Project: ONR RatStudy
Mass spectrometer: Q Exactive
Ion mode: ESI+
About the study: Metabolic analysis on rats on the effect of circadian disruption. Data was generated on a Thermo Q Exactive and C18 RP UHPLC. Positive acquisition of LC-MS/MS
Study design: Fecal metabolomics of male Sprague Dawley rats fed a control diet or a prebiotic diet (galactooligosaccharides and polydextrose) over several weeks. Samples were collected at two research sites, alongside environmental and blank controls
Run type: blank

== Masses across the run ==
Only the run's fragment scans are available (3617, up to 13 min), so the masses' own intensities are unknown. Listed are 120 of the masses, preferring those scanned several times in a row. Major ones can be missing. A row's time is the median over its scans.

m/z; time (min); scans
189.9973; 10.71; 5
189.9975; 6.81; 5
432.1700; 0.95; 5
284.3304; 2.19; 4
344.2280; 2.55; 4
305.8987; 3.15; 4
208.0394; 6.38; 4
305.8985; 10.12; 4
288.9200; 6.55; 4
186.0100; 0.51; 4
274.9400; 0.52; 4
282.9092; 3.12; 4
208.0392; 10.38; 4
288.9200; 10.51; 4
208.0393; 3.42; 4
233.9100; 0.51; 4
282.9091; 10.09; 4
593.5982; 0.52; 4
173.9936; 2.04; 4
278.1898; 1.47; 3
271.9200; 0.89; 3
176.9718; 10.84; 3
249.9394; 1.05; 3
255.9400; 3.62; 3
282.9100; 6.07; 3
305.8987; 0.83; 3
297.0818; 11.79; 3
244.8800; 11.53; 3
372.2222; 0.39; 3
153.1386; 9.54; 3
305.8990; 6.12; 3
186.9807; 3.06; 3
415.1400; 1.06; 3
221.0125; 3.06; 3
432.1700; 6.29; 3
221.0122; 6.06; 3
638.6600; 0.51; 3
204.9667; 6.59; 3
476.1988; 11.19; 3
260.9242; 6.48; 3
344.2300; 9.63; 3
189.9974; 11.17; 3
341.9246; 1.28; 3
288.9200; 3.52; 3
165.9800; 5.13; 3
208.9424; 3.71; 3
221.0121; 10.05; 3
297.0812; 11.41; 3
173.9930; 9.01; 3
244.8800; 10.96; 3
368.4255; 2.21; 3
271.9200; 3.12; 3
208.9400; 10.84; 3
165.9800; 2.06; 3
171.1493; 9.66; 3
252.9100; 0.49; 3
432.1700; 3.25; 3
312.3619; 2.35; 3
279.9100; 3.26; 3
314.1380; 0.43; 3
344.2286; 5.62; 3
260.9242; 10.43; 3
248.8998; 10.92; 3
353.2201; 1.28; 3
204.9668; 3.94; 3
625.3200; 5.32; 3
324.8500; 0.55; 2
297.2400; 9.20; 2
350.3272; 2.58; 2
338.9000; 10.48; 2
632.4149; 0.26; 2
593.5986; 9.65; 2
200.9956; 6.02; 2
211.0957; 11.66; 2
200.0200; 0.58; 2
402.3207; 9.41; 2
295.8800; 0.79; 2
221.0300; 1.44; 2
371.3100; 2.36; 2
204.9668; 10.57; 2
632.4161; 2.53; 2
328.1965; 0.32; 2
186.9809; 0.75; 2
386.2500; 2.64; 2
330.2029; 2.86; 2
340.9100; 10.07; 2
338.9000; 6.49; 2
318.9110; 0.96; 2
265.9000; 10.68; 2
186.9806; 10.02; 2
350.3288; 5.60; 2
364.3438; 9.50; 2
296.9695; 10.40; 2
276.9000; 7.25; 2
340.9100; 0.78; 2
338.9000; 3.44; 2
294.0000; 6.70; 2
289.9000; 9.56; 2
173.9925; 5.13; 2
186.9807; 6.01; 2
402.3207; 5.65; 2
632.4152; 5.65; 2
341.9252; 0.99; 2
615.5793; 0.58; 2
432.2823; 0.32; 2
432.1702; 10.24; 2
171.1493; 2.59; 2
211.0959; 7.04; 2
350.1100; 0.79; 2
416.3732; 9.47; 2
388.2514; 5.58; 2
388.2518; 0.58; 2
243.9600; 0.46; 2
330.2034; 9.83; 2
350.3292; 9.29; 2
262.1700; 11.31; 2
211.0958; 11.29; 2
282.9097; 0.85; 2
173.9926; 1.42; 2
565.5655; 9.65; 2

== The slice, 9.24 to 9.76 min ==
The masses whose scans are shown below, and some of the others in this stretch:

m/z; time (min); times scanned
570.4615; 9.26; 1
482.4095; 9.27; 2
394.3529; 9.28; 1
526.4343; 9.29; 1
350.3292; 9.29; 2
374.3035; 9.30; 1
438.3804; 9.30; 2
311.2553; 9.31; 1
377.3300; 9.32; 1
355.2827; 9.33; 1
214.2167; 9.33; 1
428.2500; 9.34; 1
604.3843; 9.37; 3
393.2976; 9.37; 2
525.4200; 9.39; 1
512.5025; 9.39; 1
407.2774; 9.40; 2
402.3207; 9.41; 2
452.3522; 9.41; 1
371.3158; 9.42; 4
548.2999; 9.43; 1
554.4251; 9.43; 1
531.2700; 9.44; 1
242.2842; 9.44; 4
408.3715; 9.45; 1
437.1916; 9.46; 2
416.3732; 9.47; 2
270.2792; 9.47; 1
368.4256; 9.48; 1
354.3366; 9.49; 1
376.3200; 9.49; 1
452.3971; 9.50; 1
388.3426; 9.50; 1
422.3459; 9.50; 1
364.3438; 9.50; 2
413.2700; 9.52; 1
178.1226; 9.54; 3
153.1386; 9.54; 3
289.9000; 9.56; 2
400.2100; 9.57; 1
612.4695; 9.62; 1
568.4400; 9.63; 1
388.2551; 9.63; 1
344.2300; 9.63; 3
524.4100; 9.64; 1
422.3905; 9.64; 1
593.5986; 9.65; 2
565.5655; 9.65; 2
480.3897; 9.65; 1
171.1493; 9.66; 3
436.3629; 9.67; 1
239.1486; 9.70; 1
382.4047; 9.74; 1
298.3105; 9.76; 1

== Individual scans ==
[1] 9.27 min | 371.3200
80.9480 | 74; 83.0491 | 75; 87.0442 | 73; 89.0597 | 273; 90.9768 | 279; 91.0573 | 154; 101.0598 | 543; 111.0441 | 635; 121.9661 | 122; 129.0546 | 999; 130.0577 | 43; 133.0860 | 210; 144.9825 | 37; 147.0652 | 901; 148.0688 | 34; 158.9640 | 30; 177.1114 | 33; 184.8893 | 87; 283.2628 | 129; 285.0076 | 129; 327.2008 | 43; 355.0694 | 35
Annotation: Unknown.

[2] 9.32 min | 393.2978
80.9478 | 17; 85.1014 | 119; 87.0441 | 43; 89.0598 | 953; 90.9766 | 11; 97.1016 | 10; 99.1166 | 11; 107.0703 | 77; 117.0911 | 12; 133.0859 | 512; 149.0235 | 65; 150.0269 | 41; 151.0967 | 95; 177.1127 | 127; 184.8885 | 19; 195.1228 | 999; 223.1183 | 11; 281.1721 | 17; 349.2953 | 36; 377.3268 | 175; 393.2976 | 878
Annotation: Tentative composition C22H42NaO4+. This ion alone may not settle the call.
Peak assignments:
85.1014 C6H13+
87.0441 C4H7O2+
107.0703 C4H11O3+
151.0967 C6H15O4+
393.2976 C22H42NaO4+ precursor

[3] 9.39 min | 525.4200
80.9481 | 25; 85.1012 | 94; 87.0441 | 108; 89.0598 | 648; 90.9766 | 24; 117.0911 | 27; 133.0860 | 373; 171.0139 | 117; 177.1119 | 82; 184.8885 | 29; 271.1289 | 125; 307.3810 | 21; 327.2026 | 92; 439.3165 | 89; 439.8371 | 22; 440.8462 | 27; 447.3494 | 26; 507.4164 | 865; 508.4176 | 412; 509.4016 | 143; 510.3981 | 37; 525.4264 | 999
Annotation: No annotation.

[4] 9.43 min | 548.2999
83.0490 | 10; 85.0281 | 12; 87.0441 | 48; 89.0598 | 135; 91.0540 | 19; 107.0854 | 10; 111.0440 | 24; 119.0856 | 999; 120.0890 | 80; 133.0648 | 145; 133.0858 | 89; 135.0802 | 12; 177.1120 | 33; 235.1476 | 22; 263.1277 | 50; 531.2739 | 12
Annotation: Tentative composition C33H42NO6+.
Peak assignments:
87.0441 C4H7O2+
119.0856 C9H11+
133.0648 C9H9O+
263.1277 C15H19O4+

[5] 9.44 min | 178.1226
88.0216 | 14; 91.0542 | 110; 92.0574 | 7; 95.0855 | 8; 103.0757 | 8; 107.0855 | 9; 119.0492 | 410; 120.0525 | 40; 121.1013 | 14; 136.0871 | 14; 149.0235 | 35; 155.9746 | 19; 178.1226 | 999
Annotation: The ion is C11H16NO+.
Peak assignments:
91.0542 C7H7+ loss of C4H9NO
119.0492 C8H7O+ loss of C3H9N
178.1226 C11H16NO+ precursor

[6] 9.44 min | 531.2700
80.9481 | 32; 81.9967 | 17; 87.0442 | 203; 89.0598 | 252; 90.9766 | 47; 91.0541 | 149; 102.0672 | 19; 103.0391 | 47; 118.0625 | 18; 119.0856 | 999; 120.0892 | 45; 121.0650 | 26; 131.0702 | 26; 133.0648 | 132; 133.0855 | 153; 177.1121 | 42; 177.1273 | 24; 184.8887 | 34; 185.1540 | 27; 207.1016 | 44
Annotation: Candidate ion formulas, none certain: C26H44O9P+ 0.15.

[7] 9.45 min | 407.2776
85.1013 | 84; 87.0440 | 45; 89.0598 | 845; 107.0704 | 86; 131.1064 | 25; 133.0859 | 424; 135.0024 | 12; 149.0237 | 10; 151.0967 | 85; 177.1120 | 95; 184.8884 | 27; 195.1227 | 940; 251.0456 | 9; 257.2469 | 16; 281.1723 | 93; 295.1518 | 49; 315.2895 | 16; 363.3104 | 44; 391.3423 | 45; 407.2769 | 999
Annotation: C22H40NaO5+; most likely C22H40O5 as [M+Na]+. No structure assigned. This ion alone may not settle the call.
Peak assignments:
85.1013 C6H13+
87.0440 C4H7O2+
107.0704 C4H11O3+
151.0967 C6H15O4+
195.1227 C8H19O5+
281.1723 C14H26NaO4+
295.1518 C14H24NaO5+
407.2769 C22H40NaO5+ precursor

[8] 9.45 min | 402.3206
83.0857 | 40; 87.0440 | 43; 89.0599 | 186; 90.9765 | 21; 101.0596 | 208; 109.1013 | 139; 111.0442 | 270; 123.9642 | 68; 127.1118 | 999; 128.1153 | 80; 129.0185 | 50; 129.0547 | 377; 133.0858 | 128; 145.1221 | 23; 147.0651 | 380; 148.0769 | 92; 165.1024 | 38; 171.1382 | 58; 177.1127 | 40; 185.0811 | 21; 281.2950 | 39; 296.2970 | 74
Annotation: Appears at about the same time as scan 7, and together they fit one molecule, C22H40O5, as [M+Na]+ there and [M+NH4]+ here. That would make the ion C22H44NO5+.
Peak assignments:
83.0857 C6H11+
87.0440 C4H7O2+
101.0596 C5H9O2+
109.1013 C8H13+
111.0442 C6H7O2+
127.1118 C8H15O+
129.0185 C5H5O4+
129.0547 C6H9O3+
147.0651 C6H11O4+
171.1382 C10H19O2+

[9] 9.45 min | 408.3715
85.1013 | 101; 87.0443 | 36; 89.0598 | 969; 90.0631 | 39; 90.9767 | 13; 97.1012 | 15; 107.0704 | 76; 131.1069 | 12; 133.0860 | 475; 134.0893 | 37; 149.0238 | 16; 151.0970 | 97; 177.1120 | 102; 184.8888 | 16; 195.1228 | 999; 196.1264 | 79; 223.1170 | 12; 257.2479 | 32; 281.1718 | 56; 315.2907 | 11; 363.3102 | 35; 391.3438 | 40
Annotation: Tentatively 2-[2-[2-(2-tetradecoxyethoxy)ethoxy]ethoxy]ethanol, CCCCCCCCCCCCCCOCCOCCOCCOCCO or a related isomer (C22H46O5, [M+NH4]+). Class: Organooxygen compounds.
Peak assignments:
85.1013 C6H13+
107.0704 C4H11O3+
151.0970 C6H15O4+
195.1228 C8H19O5+
Candidates for C22H46O5 [M+NH4]+, with the chance of each:
0.45 2-[2-[2-(2-tetradecoxyethoxy)ethoxy]ethoxy]ethanol, CCCCCCCCCCCCCCOCCOCCOCCOCCO
0.55 something else

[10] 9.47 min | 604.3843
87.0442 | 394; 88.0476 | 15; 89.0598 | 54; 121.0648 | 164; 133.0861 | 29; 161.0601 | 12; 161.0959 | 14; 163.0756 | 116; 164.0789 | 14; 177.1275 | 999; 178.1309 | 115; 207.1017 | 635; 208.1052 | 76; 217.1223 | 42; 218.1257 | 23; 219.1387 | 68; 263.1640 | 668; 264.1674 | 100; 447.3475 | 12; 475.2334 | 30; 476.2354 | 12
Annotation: [M+NH4]+ of C34H50O8: Cc1cc(CCC(=O)OCCOCCOCCOC(=O)CCc2cc(C)c(O)c(C(C)(C)C)c2)cc(C(C)(C)C)c1O, or an isomer much like it. Class: Benzene and substituted derivatives.
Peak assignments:
87.0442 C4H7O2+
121.0648 C8H9O+
163.0756 C10H11O2+
177.1275 C12H17O+
207.1017 C12H15O3+
217.1223 C14H17O2+
219.1387 C14H19O2+
263.1640 C16H23O3+
Candidates for C34H50O8 [M+NH4]+, with the chance of each:
0.43 Cc1cc(CCC(=O)OCCOCCOCCOC(=O)CCc2cc(C)c(O)c(C(C)(C)C)c2)cc(C(C)(C)C)c1O
0.57 something else

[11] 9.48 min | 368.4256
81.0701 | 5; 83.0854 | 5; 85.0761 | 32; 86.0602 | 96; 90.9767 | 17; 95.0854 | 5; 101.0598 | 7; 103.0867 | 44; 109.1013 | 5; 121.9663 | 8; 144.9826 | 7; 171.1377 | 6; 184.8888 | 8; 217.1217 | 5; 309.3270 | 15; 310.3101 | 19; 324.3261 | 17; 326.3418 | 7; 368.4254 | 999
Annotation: Tentative composition C25H54N+.

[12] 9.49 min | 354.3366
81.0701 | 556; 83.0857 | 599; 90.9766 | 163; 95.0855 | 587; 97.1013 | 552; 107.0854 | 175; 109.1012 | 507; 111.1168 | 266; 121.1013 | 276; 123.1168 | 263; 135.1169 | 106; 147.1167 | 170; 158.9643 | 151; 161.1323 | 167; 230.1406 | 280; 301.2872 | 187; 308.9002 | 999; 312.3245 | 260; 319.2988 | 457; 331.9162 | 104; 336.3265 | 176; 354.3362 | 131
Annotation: C22H44NO2+; most likely C22H43NO2 as [M+H]+. No structure assigned.
Peak assignments:
81.0701 C6H9+
83.0857 C6H11+
95.0855 C7H11+
97.1013 C7H13+
107.0854 C8H11+
109.1012 C8H13+
111.1168 C8H15+
121.1013 C9H13+
123.1168 C9H15+
135.1169 C10H15+
147.1167 C11H15+
161.1323 C12H17+
301.2872 C22H37+ loss of 2 H2O + NH3
312.3245 C20H42NO+ loss of C2H2O
319.2988 C22H39O+ loss of H2O + NH3
336.3265 C22H42NO+ loss of H2O
354.3362 C22H44NO2+ precursor

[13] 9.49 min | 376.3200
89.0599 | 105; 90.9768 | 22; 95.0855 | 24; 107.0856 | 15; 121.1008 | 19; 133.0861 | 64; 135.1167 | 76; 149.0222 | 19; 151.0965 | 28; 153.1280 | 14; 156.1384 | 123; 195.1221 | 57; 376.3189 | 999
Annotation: Appears at about the same time as scan 12, and together they fit one molecule, C22H43NO2, as [M+H]+ there and [M+Na]+ here. That would make the ion C22H43NNaO2+.
Peak assignments:
95.0855 C7H11+
107.0856 C8H11+
121.1008 C9H13+
135.1167 C10H15+
153.1280 C10H17O+
156.1384 C9H18NO+
376.3189 C22H43NNaO2+ precursor

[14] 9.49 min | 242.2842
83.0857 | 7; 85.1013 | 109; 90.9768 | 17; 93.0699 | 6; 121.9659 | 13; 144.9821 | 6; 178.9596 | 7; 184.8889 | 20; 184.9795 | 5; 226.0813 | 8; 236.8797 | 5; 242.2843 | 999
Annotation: The ion is C16H36N+. Class: Organonitrogen compounds.
Peak assignments:
83.0857 C6H11+
85.1013 C6H13+
242.2843 C16H36N+ precursor

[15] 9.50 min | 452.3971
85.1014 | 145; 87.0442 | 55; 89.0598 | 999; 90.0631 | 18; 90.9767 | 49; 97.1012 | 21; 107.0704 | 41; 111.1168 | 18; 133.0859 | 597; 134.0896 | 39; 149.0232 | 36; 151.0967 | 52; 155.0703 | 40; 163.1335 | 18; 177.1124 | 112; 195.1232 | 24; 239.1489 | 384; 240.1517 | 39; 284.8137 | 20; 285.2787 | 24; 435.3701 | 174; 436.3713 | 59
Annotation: Tentatively CCCCCCCCCCCCCCOCCOCCOCCOCCOCCO or a related isomer (C24H50O6, [M+NH4]+). Class: Organooxygen compounds.
Peak assignments:
85.1014 C6H13+
87.0442 C4H7O2+
107.0704 C4H11O3+
151.0967 C6H15O4+
155.0703 C8H11O3+
239.1489 C10H23O6+
435.3701 C24H51O6+ loss of NH3
Candidates for C24H50O6 [M+NH4]+, with the chance of each:
0.43 CCCCCCCCCCCCCCOCCOCCOCCOCCOCCO
0.57 something else

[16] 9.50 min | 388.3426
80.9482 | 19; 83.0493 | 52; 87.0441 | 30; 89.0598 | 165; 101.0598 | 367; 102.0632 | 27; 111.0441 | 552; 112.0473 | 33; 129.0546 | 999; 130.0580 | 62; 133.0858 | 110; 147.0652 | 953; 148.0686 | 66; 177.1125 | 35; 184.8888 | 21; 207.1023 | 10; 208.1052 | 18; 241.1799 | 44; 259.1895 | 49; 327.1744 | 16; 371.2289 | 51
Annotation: Likely Di(2-ethylhexyl) adipate, CCCCC(CC)COC(=O)CCCCC(=O)OCC(CC)CCCC (C22H42O4, [M+NH4]+). Class: Fatty Acyls. This scan alone may not settle the call.
Peak assignments:
83.0493 C5H7O+
101.0598 C5H9O2+
111.0441 C6H7O2+
129.0546 C6H9O3+
147.0652 C6H11O4+
259.1895 C14H27O4+
Candidates for C22H42O4 [M+NH4]+, with the chance of each:
0.83 Di(2-ethylhexyl) adipate, CCCCC(CC)COC(=O)CCCCC(=O)OCC(CC)CCCC
0.17 something else

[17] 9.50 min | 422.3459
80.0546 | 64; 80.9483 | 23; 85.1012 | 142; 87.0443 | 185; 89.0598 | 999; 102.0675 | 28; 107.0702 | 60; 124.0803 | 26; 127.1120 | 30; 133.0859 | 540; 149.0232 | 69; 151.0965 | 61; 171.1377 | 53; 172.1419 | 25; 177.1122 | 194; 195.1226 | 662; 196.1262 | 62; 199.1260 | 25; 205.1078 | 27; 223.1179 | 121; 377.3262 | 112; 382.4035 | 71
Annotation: C22H48NO6+; most likely C22H44O6 as [M+NH4]+. No structure assigned. Class: Carboxylic acids and derivatives.
Peak assignments:
85.1012 C6H13+
87.0443 C4H7O2+
107.0702 C4H11O3+
151.0965 C6H15O4+
171.1377 C10H19O2+
195.1226 C8H19O5+
223.1179 C9H19O6+
377.3262 C21H45O5+ loss of CH3NO
Candidates for C22H44O6 [M+NH4]+, with the chance of each:
0.12 CCCCCCCCCCCCCOCCOCCOCCOCCOC=O (in silico)
0.88 something else

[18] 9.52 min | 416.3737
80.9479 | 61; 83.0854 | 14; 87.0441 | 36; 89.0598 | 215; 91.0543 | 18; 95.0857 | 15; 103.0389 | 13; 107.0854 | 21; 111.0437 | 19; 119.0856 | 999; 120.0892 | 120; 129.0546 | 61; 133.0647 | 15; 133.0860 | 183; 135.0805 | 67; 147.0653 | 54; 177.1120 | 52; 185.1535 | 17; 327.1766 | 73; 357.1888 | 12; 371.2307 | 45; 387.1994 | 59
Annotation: No confident match or formula.

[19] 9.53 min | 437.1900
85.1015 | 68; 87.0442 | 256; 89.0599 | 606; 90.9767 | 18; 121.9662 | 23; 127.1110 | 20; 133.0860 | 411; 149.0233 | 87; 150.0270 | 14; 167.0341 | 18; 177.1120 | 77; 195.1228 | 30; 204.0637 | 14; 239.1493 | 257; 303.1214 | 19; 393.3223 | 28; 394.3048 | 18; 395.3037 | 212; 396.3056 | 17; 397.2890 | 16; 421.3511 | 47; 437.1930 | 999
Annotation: No confident match or formula.

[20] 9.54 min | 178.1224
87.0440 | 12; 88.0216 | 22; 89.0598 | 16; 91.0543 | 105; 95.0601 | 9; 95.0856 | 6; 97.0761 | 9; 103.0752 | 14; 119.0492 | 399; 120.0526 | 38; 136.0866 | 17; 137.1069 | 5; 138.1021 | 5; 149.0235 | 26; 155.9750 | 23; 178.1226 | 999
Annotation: The ion is C11H16NO+.
Peak assignments:
91.0543 C7H7+ loss of C4H9NO
119.0492 C8H7O+ loss of C3H9N
178.1226 C11H16NO+ precursor

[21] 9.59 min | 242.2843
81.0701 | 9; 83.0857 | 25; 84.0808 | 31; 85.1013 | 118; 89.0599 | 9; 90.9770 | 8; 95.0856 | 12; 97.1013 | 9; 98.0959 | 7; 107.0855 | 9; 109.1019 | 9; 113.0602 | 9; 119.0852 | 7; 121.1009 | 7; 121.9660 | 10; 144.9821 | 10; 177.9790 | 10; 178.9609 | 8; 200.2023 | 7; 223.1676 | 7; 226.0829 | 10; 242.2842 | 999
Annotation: The ion is C16H36N+. Class: Organonitrogen compounds.
Peak assignments:
83.0857 C6H11+
85.1013 C6H13+
97.1013 C7H13+
242.2842 C16H36N+ precursor

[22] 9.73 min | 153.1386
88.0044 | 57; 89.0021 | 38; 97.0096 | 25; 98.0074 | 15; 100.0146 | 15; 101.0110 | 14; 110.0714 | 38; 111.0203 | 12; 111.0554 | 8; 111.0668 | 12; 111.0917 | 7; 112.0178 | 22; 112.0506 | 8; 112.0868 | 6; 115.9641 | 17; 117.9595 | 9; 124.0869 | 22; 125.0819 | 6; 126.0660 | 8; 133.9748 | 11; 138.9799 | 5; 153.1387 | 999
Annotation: Tentative composition C9H17N2+. This ion alone may not settle the call.

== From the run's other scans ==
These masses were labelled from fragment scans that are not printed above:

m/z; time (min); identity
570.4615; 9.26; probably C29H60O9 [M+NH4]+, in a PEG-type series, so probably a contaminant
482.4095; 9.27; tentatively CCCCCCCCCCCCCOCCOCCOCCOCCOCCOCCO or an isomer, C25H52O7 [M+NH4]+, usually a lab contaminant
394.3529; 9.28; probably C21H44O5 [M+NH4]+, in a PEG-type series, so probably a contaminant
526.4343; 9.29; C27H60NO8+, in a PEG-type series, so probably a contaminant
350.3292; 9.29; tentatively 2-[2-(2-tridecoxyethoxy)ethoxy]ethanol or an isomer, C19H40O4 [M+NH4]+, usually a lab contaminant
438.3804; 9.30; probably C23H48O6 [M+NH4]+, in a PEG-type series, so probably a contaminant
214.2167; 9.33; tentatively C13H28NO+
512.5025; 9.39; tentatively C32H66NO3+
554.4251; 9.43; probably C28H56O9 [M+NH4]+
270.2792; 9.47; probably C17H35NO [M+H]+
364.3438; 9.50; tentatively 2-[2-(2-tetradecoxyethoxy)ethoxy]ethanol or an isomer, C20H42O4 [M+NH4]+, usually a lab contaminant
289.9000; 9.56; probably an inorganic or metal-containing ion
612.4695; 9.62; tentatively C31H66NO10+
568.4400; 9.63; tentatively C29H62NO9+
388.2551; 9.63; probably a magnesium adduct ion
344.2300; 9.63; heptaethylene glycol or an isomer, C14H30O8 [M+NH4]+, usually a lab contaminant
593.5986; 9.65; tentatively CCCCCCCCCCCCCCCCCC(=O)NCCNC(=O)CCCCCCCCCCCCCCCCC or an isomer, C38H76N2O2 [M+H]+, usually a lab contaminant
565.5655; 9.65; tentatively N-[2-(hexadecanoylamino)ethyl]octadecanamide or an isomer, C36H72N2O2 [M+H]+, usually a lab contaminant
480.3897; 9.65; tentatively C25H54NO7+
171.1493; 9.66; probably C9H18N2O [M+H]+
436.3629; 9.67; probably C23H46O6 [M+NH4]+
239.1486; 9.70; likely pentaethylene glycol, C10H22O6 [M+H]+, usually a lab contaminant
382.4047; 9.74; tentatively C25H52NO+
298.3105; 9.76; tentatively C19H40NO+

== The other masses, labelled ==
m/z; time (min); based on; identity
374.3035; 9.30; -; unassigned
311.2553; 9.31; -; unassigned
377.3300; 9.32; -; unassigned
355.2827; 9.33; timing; probably [M+Na]+ of the molecule that gives 350.3292 (tentatively 2-[2-(2-tridecoxyethoxy)ethoxy]ethanol or an isomer), usually a lab contaminant
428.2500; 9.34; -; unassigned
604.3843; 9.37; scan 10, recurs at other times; Cc1cc(CCC(=O)OCCOCCOCCOC(=O)CCc2cc(C)c(O)c(C(C)(C)C)c2)cc(C(C)(C)C)c1O or an isomer, C34H50O8 [M+NH4]+, usually a lab contaminant (perhaps background, or a peak's tail)
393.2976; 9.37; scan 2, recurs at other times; tentatively C22H42NaO4+ (perhaps background, or a peak's tail)
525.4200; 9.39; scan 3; unassigned
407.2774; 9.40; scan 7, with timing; probably [M+Na]+ of the molecule that gives 402.3207 (C22H40O5)
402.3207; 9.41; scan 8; probably C22H40O5 [M+NH4]+
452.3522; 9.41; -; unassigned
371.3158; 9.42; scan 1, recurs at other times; unassigned (perhaps background, or a peak's tail)
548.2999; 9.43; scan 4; tentatively C33H42NO6+
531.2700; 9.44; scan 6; unassigned
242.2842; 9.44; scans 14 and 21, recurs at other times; C16H36N+ (perhaps background, or a peak's tail)
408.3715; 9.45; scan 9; tentatively 2-[2-[2-(2-tetradecoxyethoxy)ethoxy]ethoxy]ethanol or an isomer, C22H46O5 [M+NH4]+, usually a lab contaminant
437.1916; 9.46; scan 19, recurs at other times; unassigned (perhaps background, or a peak's tail)
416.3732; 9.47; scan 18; unassigned
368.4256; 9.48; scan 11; tentatively C25H54N+
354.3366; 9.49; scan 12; probably C22H43NO2 [M+H]+
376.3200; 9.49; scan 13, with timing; probably [M+Na]+ of the molecule that gives 354.3366 (C22H43NO2)
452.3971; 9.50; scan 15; tentatively CCCCCCCCCCCCCCOCCOCCOCCOCCOCCO or an isomer, C24H50O6 [M+NH4]+, usually a lab contaminant
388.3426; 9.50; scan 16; likely Di(2-ethylhexyl) adipate, C22H42O4 [M+NH4]+, usually a lab contaminant
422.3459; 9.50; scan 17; probably C22H44O6 [M+NH4]+
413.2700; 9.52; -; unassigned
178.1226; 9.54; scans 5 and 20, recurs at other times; C11H16NO+ (perhaps background, or a peak's tail)
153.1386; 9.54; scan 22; tentatively C9H17N2+
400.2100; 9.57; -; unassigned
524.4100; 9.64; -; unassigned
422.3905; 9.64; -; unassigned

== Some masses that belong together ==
- At 9.29 min, 2 masses probably come from one molecule, tentatively 2-[2-(2-tridecoxyethoxy)ethoxy]ethanol or an isomer (C19H40O4), usually a lab contaminant: 350.3292 [M+NH4]+ and 355.2827 [M+Na]+.
- At 9.41 min, 2 masses probably come from one molecule, C22H40O5: 402.3207 [M+NH4]+ and 407.2774 [M+Na]+.
- At 9.49 min, 2 masses probably come from one molecule, C22H43NO2: 354.3366 [M+H]+ and 376.3200 [M+Na]+.